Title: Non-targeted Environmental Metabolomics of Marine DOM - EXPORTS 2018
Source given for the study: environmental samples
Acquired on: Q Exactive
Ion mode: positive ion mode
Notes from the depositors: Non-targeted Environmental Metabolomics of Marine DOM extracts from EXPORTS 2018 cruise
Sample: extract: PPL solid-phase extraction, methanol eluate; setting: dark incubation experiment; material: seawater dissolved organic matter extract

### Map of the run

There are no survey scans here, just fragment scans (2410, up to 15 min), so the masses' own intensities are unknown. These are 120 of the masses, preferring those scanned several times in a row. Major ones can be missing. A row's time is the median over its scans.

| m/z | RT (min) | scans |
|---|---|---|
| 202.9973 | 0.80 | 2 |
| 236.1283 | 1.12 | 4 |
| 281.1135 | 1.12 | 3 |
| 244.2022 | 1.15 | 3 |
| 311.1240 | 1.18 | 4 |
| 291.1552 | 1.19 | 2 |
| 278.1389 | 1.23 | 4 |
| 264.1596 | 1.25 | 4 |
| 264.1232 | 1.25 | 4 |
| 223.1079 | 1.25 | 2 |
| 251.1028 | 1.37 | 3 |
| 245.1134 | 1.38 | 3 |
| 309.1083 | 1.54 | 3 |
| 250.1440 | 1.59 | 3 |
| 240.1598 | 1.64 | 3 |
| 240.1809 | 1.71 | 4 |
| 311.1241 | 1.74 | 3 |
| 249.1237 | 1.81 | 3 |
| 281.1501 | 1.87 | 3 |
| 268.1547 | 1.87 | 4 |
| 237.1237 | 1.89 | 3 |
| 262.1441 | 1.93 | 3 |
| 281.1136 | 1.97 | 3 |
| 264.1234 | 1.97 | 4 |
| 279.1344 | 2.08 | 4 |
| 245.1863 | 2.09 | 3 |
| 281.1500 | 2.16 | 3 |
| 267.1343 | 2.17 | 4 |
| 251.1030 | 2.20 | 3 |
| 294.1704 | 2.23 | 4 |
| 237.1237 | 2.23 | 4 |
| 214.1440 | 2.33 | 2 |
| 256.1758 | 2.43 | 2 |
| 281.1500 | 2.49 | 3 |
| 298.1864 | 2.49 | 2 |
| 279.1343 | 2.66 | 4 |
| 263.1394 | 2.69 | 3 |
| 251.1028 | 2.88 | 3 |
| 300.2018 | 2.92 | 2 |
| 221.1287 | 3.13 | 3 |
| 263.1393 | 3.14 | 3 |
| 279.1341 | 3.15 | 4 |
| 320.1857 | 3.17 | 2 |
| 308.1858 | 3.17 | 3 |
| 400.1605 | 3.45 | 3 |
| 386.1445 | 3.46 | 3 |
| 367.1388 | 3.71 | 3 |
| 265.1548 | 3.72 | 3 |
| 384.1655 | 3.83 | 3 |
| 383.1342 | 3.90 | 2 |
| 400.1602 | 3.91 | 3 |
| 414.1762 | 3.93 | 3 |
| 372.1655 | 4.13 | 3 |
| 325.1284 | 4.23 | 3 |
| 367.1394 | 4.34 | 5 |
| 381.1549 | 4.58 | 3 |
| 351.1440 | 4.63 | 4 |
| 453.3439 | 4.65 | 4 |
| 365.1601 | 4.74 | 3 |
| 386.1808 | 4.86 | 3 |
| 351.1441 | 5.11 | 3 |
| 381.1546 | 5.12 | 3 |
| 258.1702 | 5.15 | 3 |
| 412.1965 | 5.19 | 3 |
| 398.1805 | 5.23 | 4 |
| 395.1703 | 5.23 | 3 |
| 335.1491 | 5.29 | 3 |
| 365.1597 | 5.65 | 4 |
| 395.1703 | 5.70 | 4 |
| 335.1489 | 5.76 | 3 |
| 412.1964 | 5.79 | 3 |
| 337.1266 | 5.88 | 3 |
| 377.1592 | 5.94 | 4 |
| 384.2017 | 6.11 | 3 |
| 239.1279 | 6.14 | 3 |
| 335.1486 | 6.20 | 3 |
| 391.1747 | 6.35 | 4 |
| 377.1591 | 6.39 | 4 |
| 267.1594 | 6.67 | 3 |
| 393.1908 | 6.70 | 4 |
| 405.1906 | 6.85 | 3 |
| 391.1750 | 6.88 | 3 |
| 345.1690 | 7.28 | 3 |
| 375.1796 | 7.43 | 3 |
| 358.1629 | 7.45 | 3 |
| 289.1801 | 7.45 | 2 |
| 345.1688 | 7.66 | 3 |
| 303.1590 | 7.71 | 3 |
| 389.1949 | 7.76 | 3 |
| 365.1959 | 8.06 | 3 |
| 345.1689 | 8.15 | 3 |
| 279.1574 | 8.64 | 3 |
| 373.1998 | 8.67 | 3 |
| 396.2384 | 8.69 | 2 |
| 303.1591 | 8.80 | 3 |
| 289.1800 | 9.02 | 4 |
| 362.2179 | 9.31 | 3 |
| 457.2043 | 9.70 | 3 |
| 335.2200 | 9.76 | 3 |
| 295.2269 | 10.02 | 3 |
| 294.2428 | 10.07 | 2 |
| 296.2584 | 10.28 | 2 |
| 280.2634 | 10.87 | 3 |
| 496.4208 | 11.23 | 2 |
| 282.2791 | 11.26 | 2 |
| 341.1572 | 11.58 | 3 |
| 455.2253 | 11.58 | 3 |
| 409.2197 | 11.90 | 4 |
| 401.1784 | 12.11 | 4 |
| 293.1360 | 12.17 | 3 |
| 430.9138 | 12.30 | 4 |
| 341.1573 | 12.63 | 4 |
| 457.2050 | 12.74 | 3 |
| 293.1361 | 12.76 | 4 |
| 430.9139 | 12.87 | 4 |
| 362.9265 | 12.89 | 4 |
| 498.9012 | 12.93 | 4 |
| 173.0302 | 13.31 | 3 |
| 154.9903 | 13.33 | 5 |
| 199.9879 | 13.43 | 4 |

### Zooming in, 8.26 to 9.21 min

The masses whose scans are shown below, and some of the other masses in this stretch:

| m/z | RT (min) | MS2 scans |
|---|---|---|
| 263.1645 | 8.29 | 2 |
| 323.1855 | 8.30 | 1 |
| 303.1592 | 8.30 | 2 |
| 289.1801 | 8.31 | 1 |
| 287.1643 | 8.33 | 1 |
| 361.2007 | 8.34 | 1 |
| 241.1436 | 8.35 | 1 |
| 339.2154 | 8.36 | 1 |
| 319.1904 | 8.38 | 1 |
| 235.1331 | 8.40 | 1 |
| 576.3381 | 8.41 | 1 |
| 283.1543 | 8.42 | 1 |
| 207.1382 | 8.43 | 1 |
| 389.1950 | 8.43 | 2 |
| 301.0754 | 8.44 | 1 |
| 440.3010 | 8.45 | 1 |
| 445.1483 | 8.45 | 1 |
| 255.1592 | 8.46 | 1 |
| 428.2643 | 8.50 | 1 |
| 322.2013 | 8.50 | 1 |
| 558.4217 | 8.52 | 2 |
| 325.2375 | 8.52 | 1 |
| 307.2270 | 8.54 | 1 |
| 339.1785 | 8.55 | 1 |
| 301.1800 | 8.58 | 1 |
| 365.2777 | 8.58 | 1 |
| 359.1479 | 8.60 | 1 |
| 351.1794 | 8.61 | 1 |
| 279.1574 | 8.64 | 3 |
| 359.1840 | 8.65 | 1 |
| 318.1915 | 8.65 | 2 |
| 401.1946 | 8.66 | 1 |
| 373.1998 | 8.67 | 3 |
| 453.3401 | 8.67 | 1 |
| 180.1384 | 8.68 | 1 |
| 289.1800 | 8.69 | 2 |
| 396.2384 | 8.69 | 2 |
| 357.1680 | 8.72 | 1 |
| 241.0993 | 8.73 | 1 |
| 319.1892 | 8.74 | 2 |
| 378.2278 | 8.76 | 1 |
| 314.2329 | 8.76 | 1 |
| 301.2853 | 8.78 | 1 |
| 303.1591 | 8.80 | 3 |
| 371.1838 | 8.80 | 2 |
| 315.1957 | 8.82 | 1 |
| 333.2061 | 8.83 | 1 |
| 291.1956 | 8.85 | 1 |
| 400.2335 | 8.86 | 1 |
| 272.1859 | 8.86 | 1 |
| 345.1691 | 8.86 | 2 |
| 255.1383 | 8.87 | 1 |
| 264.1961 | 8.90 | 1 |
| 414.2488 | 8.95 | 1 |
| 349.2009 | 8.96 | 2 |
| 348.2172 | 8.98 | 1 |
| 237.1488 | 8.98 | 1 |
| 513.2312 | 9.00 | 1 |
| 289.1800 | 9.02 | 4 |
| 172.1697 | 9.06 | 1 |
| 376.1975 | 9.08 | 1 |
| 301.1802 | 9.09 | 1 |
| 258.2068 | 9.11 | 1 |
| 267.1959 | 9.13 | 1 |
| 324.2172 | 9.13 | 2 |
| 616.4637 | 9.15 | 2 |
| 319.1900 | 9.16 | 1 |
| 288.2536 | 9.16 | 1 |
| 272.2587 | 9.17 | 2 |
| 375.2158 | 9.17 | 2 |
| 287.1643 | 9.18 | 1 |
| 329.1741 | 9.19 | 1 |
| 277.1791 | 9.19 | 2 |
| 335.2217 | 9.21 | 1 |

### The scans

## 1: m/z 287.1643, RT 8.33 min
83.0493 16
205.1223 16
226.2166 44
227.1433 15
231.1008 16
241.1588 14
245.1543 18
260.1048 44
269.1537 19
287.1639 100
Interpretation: The ion is C18H23O3+.
Peak formulas, by exact mass: m/z 83.0493 C5H7O+; m/z 205.1223 C13H17O2+ loss of C5H6O; m/z 227.1433 C16H19O+ loss of C2H4O2; m/z 231.1008 C14H15O3+ loss of C4H8; m/z 241.1588 C17H21O+ loss of CH2O2; m/z 245.1543 C16H21O2+ loss of C2H2O; m/z 269.1537 C18H21O2+ loss of H2O; m/z 287.1639 precursor

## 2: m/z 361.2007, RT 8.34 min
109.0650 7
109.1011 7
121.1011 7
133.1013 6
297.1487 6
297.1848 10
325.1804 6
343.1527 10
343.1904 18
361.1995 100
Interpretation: The ion is C21H29O5+.
Peak formulas, by exact mass: m/z 109.0650 C7H9O+; m/z 109.1011 C8H13+; m/z 133.1013 C10H13+; m/z 297.1487 C19H21O3+; m/z 297.1848 C20H25O2+ loss of CH2O2 + H2O; m/z 325.1804 C21H25O3+ loss of 2 H2O; m/z 343.1904 C21H27O4+ loss of H2O; m/z 361.1995 precursor

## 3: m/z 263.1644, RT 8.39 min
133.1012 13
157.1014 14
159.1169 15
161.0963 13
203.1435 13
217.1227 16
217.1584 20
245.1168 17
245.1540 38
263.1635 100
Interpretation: The ion is C16H23O3+.
Peak formulas, by exact mass: m/z 133.1012 C10H13+; m/z 157.1014 C12H13+; m/z 159.1169 C12H15+; m/z 161.0963 C11H13O+; m/z 203.1435 C14H19O+ loss of C2H4O2; m/z 217.1227 C14H17O2+ loss of C2H6O; m/z 217.1584 C15H21O+ loss of CH2O2; m/z 245.1540 C16H21O2+ loss of H2O; m/z 263.1635 precursor

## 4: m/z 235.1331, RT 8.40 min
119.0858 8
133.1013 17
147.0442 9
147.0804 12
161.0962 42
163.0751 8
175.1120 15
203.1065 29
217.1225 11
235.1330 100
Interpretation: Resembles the [M+H]+ spectrum of Eremofortin B (CC(C)=C1CC2(C)C(=CC1=O)C1OC1C(O)C2C, m/z 249.1485); the precursor differs by -CH2. (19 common, 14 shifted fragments) Ion C14H19O3+, neutral C14H18O3. The scaffold is a hypothesis.
Peak formulas, by exact mass: m/z 119.0858 C9H11+; m/z 133.1013 C10H13+; m/z 147.0804 C10H11O+ loss of C4H8O2; m/z 161.0962 C11H13O+ loss of C3H6O2; m/z 163.0751 C10H11O2+ loss of C4H8O; m/z 175.1120 C12H15O+ loss of C2H4O2; m/z 217.1225 C14H17O2+ loss of H2O; m/z 235.1330 precursor

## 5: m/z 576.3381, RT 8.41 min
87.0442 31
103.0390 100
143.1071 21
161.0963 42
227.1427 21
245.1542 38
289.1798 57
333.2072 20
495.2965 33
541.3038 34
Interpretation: C28H50NO11+; most likely C28H46O11 as [M+NH4]+. No structure assigned. Class: Benzene and substituted derivatives.
Peak formulas, by exact mass: m/z 87.0442 C4H7O2+; m/z 103.0390 C4H7O3+; m/z 143.1071 C8H15O2+; m/z 161.0963 C11H13O+; m/z 227.1427 C16H19O+; m/z 245.1542 C16H21O2+; m/z 289.1798 C18H25O3+; m/z 495.2965 C27H43O8+

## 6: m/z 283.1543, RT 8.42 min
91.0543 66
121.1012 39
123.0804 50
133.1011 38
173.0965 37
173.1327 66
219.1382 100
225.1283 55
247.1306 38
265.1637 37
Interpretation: C15H23O5+; most likely C15H22O5 as [M+H]+. No structure assigned.
Peak formulas, by exact mass: m/z 91.0543 C7H7+; m/z 133.1011 C10H13+; m/z 173.0965 C12H13O+; m/z 173.1327 C13H17+; m/z 219.1382 C14H19O2+ loss of CH2O2 + H2O

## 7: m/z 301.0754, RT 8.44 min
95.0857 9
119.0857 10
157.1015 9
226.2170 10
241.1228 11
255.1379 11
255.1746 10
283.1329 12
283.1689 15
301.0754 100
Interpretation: Reads as calcium adduct ion (CaC12H20NO3Cl+).

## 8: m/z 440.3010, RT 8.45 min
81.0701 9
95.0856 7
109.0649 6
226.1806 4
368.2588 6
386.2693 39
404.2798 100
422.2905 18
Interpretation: The ion is C24H42NO6+.
Peak formulas, by exact mass: m/z 81.0701 C6H9+; m/z 95.0856 C7H11+; m/z 109.0649 C7H9O+; m/z 226.1806 C13H24NO2+; m/z 368.2588 C24H34NO2+; m/z 386.2693 C24H36NO3+ loss of 3 H2O; m/z 404.2798 C24H38NO4+ loss of 2 H2O; m/z 422.2905 C24H40NO5+ loss of H2O

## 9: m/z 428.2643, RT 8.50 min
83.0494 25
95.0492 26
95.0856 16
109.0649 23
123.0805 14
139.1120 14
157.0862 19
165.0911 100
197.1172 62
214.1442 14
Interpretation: The ion is C22H38NO7+.
Peak formulas, by exact mass: m/z 83.0494 C5H7O+; m/z 95.0492 C6H7O+; m/z 95.0856 C7H11+; m/z 109.0649 C7H9O+; m/z 139.1120 C9H15O+; m/z 157.0862 C8H13O3+; m/z 165.0911 C10H13O2+; m/z 197.1172 C11H17O3+; m/z 214.1442 C11H20NO3+

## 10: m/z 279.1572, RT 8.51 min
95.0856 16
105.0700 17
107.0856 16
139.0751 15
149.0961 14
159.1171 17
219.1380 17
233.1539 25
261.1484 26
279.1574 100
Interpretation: Tentative composition C14H24NaO4+. This scan alone may not settle the call.
Peak formulas, by exact mass: m/z 95.0856 C7H11+; m/z 105.0700 C8H9+; m/z 107.0856 C8H11+; m/z 139.0751 C8H11O2+; m/z 149.0961 C10H13O+; m/z 159.1171 C12H15+; m/z 219.1380 C14H19O2+; m/z 279.1574 precursor

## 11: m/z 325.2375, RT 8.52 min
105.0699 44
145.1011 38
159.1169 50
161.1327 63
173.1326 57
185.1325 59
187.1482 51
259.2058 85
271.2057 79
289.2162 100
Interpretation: The ion is C19H33O4+.
Peak formulas, by exact mass: m/z 105.0699 C8H9+; m/z 145.1011 C11H13+; m/z 159.1169 C12H15+; m/z 161.1327 C12H17+; m/z 173.1326 C13H17+; m/z 259.2058 C18H27O+; m/z 271.2057 C19H27O+ loss of 3 H2O; m/z 289.2162 C19H29O2+ loss of 2 H2O

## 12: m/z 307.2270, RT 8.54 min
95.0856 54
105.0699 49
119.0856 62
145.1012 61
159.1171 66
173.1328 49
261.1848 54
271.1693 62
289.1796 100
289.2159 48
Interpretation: The ion is C19H31O3+.
Peak formulas, by exact mass: m/z 95.0856 C7H11+; m/z 105.0699 C8H9+; m/z 119.0856 C9H11+; m/z 145.1012 C11H13+; m/z 159.1171 C12H15+; m/z 173.1328 C13H17+; m/z 261.1848 C17H25O2+ loss of C2H6O; m/z 289.2159 C19H29O2+ loss of H2O

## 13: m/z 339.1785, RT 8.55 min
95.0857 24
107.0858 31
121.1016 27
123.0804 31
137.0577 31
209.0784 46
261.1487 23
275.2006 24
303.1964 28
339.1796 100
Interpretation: C16H28NaO6+; most likely C16H28O6 as [M+Na]+. No structure assigned. This scan alone may not settle the call.
Peak formulas, by exact mass: m/z 95.0857 C7H11+; m/z 107.0858 C8H11+; m/z 137.0577 C6H10NaO2+; m/z 209.0784 C9H14NaO4+; m/z 261.1487 C16H21O3+; m/z 339.1796 precursor

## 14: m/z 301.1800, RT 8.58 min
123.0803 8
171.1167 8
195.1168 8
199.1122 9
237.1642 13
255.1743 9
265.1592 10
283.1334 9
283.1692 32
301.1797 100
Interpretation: The ion is C19H25O3+.
Peak formulas, by exact mass: m/z 171.1167 C13H15+; m/z 195.1168 C15H15+; m/z 199.1122 C14H15O+; m/z 237.1642 C18H21+ loss of CH2O2 + H2O; m/z 255.1743 C18H23O+ loss of CH2O2; m/z 265.1592 C19H21O+ loss of 2 H2O; m/z 283.1692 C19H23O2+ loss of H2O; m/z 301.1797 precursor

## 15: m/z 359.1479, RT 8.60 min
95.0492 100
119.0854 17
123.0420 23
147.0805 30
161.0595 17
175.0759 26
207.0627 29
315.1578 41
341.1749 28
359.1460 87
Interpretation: Tentative composition C18H24NaO6+.
Peak formulas, by exact mass: m/z 95.0492 C6H7O+; m/z 119.0854 C9H11+; m/z 123.0420 C5H8NaO2+; m/z 147.0805 C10H11O+; m/z 161.0595 C10H9O2+; m/z 175.0759 C11H11O2+; m/z 207.0627 C9H12NaO4+; m/z 315.1578 C17H24NaO4+ loss of CO2; m/z 359.1460 precursor

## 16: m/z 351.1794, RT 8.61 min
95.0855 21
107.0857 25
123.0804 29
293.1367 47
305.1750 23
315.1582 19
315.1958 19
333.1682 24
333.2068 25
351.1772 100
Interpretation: Tentative composition C17H28NaO6+. This scan alone may not settle the call.
Peak formulas, by exact mass: m/z 95.0855 C7H11+; m/z 107.0857 C8H11+; m/z 293.1367 C14H22NaO5+ loss of C3H6O; m/z 333.1682 C17H26NaO5+ loss of H2O; m/z 351.1772 precursor

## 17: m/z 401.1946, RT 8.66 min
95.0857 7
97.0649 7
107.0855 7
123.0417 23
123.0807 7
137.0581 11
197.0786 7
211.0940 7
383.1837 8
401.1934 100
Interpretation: C21H30NaO6+; most likely C21H30O6 as [M+Na]+. No structure assigned.
Peak formulas, by exact mass: m/z 95.0857 C7H11+; m/z 97.0649 C6H9O+; m/z 107.0855 C8H11+; m/z 123.0417 C5H8NaO2+; m/z 137.0581 C6H10NaO2+; m/z 197.0786 C8H14NaO4+; m/z 211.0940 C9H16NaO4+; m/z 383.1837 C21H28NaO5+ loss of H2O; m/z 401.1934 precursor

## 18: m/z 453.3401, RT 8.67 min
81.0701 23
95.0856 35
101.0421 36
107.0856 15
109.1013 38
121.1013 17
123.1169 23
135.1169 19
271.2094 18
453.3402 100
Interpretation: Formula candidates: C27H49O3S+ 0.75. Under C27H49O3S+: assigned product ions: 271.2094 C16H31OS+, 135.1169 C10H15+, 123.1169 C9H15+, 109.1013 C8H13+, 107.0856 C8H11+, 101.0421 C5H9S+, 95.0856 C7H11+, 81.0701 C6H9+. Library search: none.

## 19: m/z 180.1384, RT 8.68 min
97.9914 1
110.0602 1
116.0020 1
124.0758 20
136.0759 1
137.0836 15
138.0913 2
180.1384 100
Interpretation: The ion is C11H18NO+.
Peak formulas, by exact mass: m/z 110.0602 C6H8NO+ loss of C5H10; m/z 124.0758 C7H10NO+ loss of C4H8; m/z 136.0759 C8H10NO+ loss of C3H8; m/z 137.0836 C8H11NO+•; m/z 138.0913 C8H12NO+ loss of C3H6; m/z 180.1384 precursor

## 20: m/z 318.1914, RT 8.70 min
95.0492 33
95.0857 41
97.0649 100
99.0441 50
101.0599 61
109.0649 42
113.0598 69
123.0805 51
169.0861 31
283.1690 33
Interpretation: C15H28NO6+; most likely C15H24O6 as [M+NH4]+. No structure assigned.
Peak formulas, by exact mass: m/z 95.0492 C6H7O+; m/z 95.0857 C7H11+; m/z 97.0649 C6H9O+; m/z 99.0441 C5H7O2+; m/z 101.0599 C5H9O2+; m/z 109.0649 C7H9O+; m/z 113.0598 C6H9O2+; m/z 169.0861 C9H13O3+

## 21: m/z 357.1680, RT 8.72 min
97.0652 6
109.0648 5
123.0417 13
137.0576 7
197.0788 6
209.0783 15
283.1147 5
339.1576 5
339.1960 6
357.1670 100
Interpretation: Tentative composition C19H26NaO5+. Another ion of the same compound would help confirm this.
Peak formulas, by exact mass: m/z 97.0652 C6H9O+; m/z 109.0648 C7H9O+; m/z 123.0417 C5H8NaO2+; m/z 137.0576 C6H10NaO2+; m/z 197.0788 C8H14NaO4+; m/z 209.0783 C9H14NaO4+; m/z 339.1576 C19H24NaO4+ loss of H2O; m/z 357.1670 precursor

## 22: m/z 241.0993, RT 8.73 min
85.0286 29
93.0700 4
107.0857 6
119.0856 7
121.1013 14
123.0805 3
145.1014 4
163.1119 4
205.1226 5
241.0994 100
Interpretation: Losses from the precursor: HCl to 205.1226. Small ions: 163.1119 C11H15O+, 145.1014 C11H13+, 119.0856 C9H11+, 107.0857 C8H11+, 93.0700 C7H9+, 85.0286 C4H5O2+. Formula candidates: C13H18ClO2+ 0.30; C12H18O3P+ 0.19. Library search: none.

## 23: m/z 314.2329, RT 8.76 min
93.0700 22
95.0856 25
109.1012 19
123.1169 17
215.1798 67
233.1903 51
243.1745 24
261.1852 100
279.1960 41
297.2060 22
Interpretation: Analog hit: Isolactarorufin | CC1(C)CC2C(C1)C(C)(O)C13CC1(COC3=O)C2O | [M+NH4]+ | delta +30.0470 | +C2H6. (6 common, 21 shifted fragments) So [M+NH4]+ of C17H28O4. Treat the relationship as a lead only.
Peak formulas, by exact mass: m/z 93.0700 C7H9+; m/z 95.0856 C7H11+; m/z 109.1012 C8H13+; m/z 123.1169 C9H15+; m/z 215.1798 C16H23+; m/z 233.1903 C16H25O+; m/z 243.1745 C17H23O+; m/z 261.1852 C17H25O2+ loss of 2 H2O + NH3; m/z 279.1960 C17H27O3+ loss of H2O + NH3; m/z 297.2060 C17H29O4+ loss of NH3

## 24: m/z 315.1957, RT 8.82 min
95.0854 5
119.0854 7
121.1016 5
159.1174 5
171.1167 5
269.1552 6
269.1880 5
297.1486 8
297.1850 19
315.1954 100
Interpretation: The ion is C20H27O3+.
Peak formulas, by exact mass: m/z 95.0854 C7H11+; m/z 119.0854 C9H11+; m/z 159.1174 C12H15+; m/z 171.1167 C13H15+; m/z 297.1850 C20H25O2+ loss of H2O; m/z 315.1954 precursor

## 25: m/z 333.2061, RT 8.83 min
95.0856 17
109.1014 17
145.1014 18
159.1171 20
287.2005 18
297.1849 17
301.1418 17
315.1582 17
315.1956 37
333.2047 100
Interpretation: The ion is C20H29O4+.
Peak formulas, by exact mass: m/z 95.0856 C7H11+; m/z 109.1014 C8H13+; m/z 145.1014 C11H13+; m/z 159.1171 C12H15+; m/z 287.2005 C19H27O2+ loss of CH2O2; m/z 297.1849 C20H25O2+ loss of 2 H2O; m/z 315.1956 C20H27O3+ loss of H2O; m/z 333.2047 precursor

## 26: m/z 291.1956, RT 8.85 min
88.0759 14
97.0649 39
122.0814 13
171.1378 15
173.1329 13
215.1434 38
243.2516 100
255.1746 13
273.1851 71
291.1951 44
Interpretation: The ion is C18H27O3+.
Peak formulas, by exact mass: m/z 97.0649 C6H9O+; m/z 171.1378 C10H19O2+; m/z 173.1329 C13H17+; m/z 215.1434 C15H19O+ loss of C3H8O2; m/z 255.1746 C18H23O+ loss of 2 H2O; m/z 273.1851 C18H25O2+ loss of H2O; m/z 291.1951 precursor

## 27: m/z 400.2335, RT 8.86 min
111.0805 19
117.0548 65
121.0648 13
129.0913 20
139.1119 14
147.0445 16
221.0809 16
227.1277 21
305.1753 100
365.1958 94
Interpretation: C20H34NO7+; most likely C20H30O7 as [M+NH4]+. No structure assigned.
Peak formulas, by exact mass: m/z 111.0805 C7H11O+; m/z 117.0548 C5H9O3+; m/z 121.0648 C8H9O+; m/z 129.0913 C7H13O2+; m/z 139.1119 C9H15O+; m/z 147.0445 C9H7O2+; m/z 227.1277 C12H19O4+; m/z 305.1753 C18H25O4+; m/z 365.1958 C20H29O6+ loss of H2O + NH3

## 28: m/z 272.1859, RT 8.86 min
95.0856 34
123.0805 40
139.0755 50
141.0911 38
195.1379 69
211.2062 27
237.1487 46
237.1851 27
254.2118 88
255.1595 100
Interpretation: C14H26NO4+; most likely C14H22O4 as [M+NH4]+. No structure assigned.
Peak formulas, by exact mass: m/z 95.0856 C7H11+; m/z 139.0755 C8H11O2+; m/z 141.0911 C8H13O2+; m/z 195.1379 C12H19O2+ loss of C2H7NO2; m/z 237.1487 C14H21O3+ loss of H2O + NH3; m/z 255.1595 C14H23O4+ loss of NH3

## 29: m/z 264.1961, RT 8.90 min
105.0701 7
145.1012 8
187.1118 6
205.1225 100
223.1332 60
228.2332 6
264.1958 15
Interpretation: The ion is C16H26NO2+.
Peak formulas, by exact mass: m/z 105.0701 C8H9+; m/z 145.1012 C11H13+; m/z 187.1118 C13H15O+; m/z 205.1225 C13H17O2+ loss of C3H9N; m/z 264.1958 precursor

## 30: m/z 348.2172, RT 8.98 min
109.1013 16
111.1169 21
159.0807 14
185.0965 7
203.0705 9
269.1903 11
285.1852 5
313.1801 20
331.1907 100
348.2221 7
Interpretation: C20H30NO4+; most likely C20H26O4 as [M+NH4]+. No structure assigned.
Peak formulas, by exact mass: m/z 109.1013 C8H13+; m/z 111.1169 C8H15+; m/z 159.0807 C11H11O+; m/z 185.0965 C13H13O+; m/z 203.0705 C12H11O3+; m/z 269.1903 C19H25O+ loss of CH5NO3; m/z 285.1852 C19H25O2+ loss of CH5NO2; m/z 313.1801 C20H25O3+ loss of H2O + NH3; m/z 331.1907 C20H27O4+ loss of NH3

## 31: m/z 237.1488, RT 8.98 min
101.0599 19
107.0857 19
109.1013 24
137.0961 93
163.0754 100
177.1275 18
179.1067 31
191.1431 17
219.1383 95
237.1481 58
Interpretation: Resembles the [M+H]+ spectrum of 6-Oxocativic acid (CC1=CC(=O)C2C(C)(C)CCCC2(C)C1CCC(C)CC(=O)O, m/z 321.2424); the precursor differs by -C6H12. (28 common, 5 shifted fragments) Ion C14H21O3+, neutral C14H20O3. The scaffold is a hypothesis.
Peak formulas, by exact mass: m/z 107.0857 C8H11+; m/z 109.1013 C8H13+; m/z 137.0961 C9H13O+; m/z 163.0754 C10H11O2+ loss of C4H10O; m/z 177.1275 C12H17O+ loss of C2H4O2; m/z 179.1067 C11H15O2+ loss of C3H6O; m/z 191.1431 C13H19O+ loss of CH2O2; m/z 219.1383 C14H19O2+ loss of H2O; m/z 237.1481 precursor

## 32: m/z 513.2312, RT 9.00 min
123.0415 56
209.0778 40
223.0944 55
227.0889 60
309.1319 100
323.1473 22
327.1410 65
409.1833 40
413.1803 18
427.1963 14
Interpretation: No formula scored well. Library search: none.

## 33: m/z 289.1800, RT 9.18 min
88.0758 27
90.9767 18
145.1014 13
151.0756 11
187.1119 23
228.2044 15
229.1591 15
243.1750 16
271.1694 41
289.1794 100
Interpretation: The ion is C18H25O3+.
Peak formulas, by exact mass: m/z 145.1014 C11H13+; m/z 151.0756 C9H11O2+; m/z 187.1119 C13H15O+; m/z 229.1591 C16H21O+ loss of C2H4O2; m/z 243.1750 C17H23O+ loss of CH2O2; m/z 271.1694 C18H23O2+ loss of H2O; m/z 289.1794 precursor

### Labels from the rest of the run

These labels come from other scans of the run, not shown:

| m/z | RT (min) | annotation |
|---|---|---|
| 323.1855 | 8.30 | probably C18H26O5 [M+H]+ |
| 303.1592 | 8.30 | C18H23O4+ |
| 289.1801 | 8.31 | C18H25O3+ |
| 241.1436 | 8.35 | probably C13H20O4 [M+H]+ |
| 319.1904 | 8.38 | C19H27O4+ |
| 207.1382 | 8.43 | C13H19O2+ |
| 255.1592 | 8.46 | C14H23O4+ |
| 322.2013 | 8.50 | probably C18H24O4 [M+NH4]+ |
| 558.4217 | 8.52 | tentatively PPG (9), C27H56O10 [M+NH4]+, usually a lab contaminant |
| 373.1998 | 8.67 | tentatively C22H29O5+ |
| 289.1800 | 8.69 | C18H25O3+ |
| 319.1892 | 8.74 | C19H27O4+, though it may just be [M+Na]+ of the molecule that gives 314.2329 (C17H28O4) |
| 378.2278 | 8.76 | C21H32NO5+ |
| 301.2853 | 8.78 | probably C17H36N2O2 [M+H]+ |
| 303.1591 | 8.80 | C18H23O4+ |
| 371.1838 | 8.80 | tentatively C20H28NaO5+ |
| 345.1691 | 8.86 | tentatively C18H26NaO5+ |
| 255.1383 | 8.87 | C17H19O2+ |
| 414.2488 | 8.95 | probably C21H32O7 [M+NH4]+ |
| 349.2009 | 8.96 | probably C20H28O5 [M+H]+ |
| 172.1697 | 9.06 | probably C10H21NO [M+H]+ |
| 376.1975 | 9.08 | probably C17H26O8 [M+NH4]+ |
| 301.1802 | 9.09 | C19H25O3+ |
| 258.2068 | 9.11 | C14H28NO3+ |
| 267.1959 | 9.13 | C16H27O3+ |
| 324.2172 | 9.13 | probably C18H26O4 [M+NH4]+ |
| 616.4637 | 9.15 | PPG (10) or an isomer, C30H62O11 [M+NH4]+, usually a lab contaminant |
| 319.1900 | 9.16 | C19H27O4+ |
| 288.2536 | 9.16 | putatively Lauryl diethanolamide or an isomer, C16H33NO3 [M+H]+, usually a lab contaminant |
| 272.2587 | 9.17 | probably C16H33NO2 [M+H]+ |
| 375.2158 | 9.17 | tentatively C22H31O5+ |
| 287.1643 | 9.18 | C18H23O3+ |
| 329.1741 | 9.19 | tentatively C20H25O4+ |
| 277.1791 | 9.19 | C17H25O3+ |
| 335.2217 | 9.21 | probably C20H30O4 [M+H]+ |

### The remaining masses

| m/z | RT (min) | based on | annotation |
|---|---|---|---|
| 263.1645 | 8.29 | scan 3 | C16H23O3+ |
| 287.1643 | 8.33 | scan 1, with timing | probably [M+H-2H2O]+ of the molecule that gives 323.1855 (C18H26O5) |
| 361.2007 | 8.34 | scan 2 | C21H29O5+ |
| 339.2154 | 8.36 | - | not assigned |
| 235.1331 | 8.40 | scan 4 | probably C14H18O3 [M+H]+ |
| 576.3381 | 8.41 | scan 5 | probably C28H46O11 [M+NH4]+ |
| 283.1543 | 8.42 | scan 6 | probably C15H22O5 [M+H]+ |
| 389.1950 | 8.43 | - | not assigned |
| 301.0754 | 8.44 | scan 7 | probably a calcium adduct ion |
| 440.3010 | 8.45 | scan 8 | C24H42NO6+ |
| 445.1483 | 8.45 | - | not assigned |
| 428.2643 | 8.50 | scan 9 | C22H38NO7+ |
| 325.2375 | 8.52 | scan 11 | C19H33O4+ |
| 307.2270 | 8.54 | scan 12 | C19H31O3+ |
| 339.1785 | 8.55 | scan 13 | probably C16H28O6 [M+Na]+ |
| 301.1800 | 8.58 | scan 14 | C19H25O3+ |
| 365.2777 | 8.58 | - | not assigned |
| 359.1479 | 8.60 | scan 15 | tentatively C18H24NaO6+ |
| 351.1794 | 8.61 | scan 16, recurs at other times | tentatively C17H28NaO6+ (perhaps background, or a peak's tail) |
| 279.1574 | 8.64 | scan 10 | tentatively C14H24NaO4+ |
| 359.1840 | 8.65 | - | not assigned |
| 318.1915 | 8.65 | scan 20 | probably C15H24O6 [M+NH4]+ |
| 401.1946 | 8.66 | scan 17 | probably C21H30O6 [M+Na]+ |
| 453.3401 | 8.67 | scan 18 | not assigned |
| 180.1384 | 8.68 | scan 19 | C11H18NO+ |
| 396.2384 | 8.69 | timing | probably [M+NH4]+ of the molecule that gives 401.1946 (C21H30O6) |
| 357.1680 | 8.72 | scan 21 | tentatively C19H26NaO5+ |
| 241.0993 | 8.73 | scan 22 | not assigned |
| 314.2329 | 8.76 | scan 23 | probably C17H28O4 [M+NH4]+ |
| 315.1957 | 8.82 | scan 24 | C20H27O3+ |
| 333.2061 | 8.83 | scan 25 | C20H29O4+ |
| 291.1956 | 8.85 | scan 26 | C18H27O3+ |
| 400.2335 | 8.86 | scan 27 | probably C20H30O7 [M+NH4]+ |
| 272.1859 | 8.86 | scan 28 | probably C14H22O4 [M+NH4]+ |
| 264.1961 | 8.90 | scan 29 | C16H26NO2+ |
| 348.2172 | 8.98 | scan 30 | probably C20H26O4 [M+NH4]+ |
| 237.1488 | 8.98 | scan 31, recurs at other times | probably C14H20O3 [M+H]+ (perhaps background, or a peak's tail) |
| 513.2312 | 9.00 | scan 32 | not assigned |
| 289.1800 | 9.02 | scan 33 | C18H25O3+ |

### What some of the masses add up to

- At 8.30 min, 2 masses probably come from one molecule, C18H26O5: 323.1855 [M+H]+ and 287.1643 [M+H-2H2O]+.
- At 8.66 min, 2 masses probably come from one molecule, C21H30O6: 401.1946 [M+Na]+ and 396.2384 [M+NH4]+.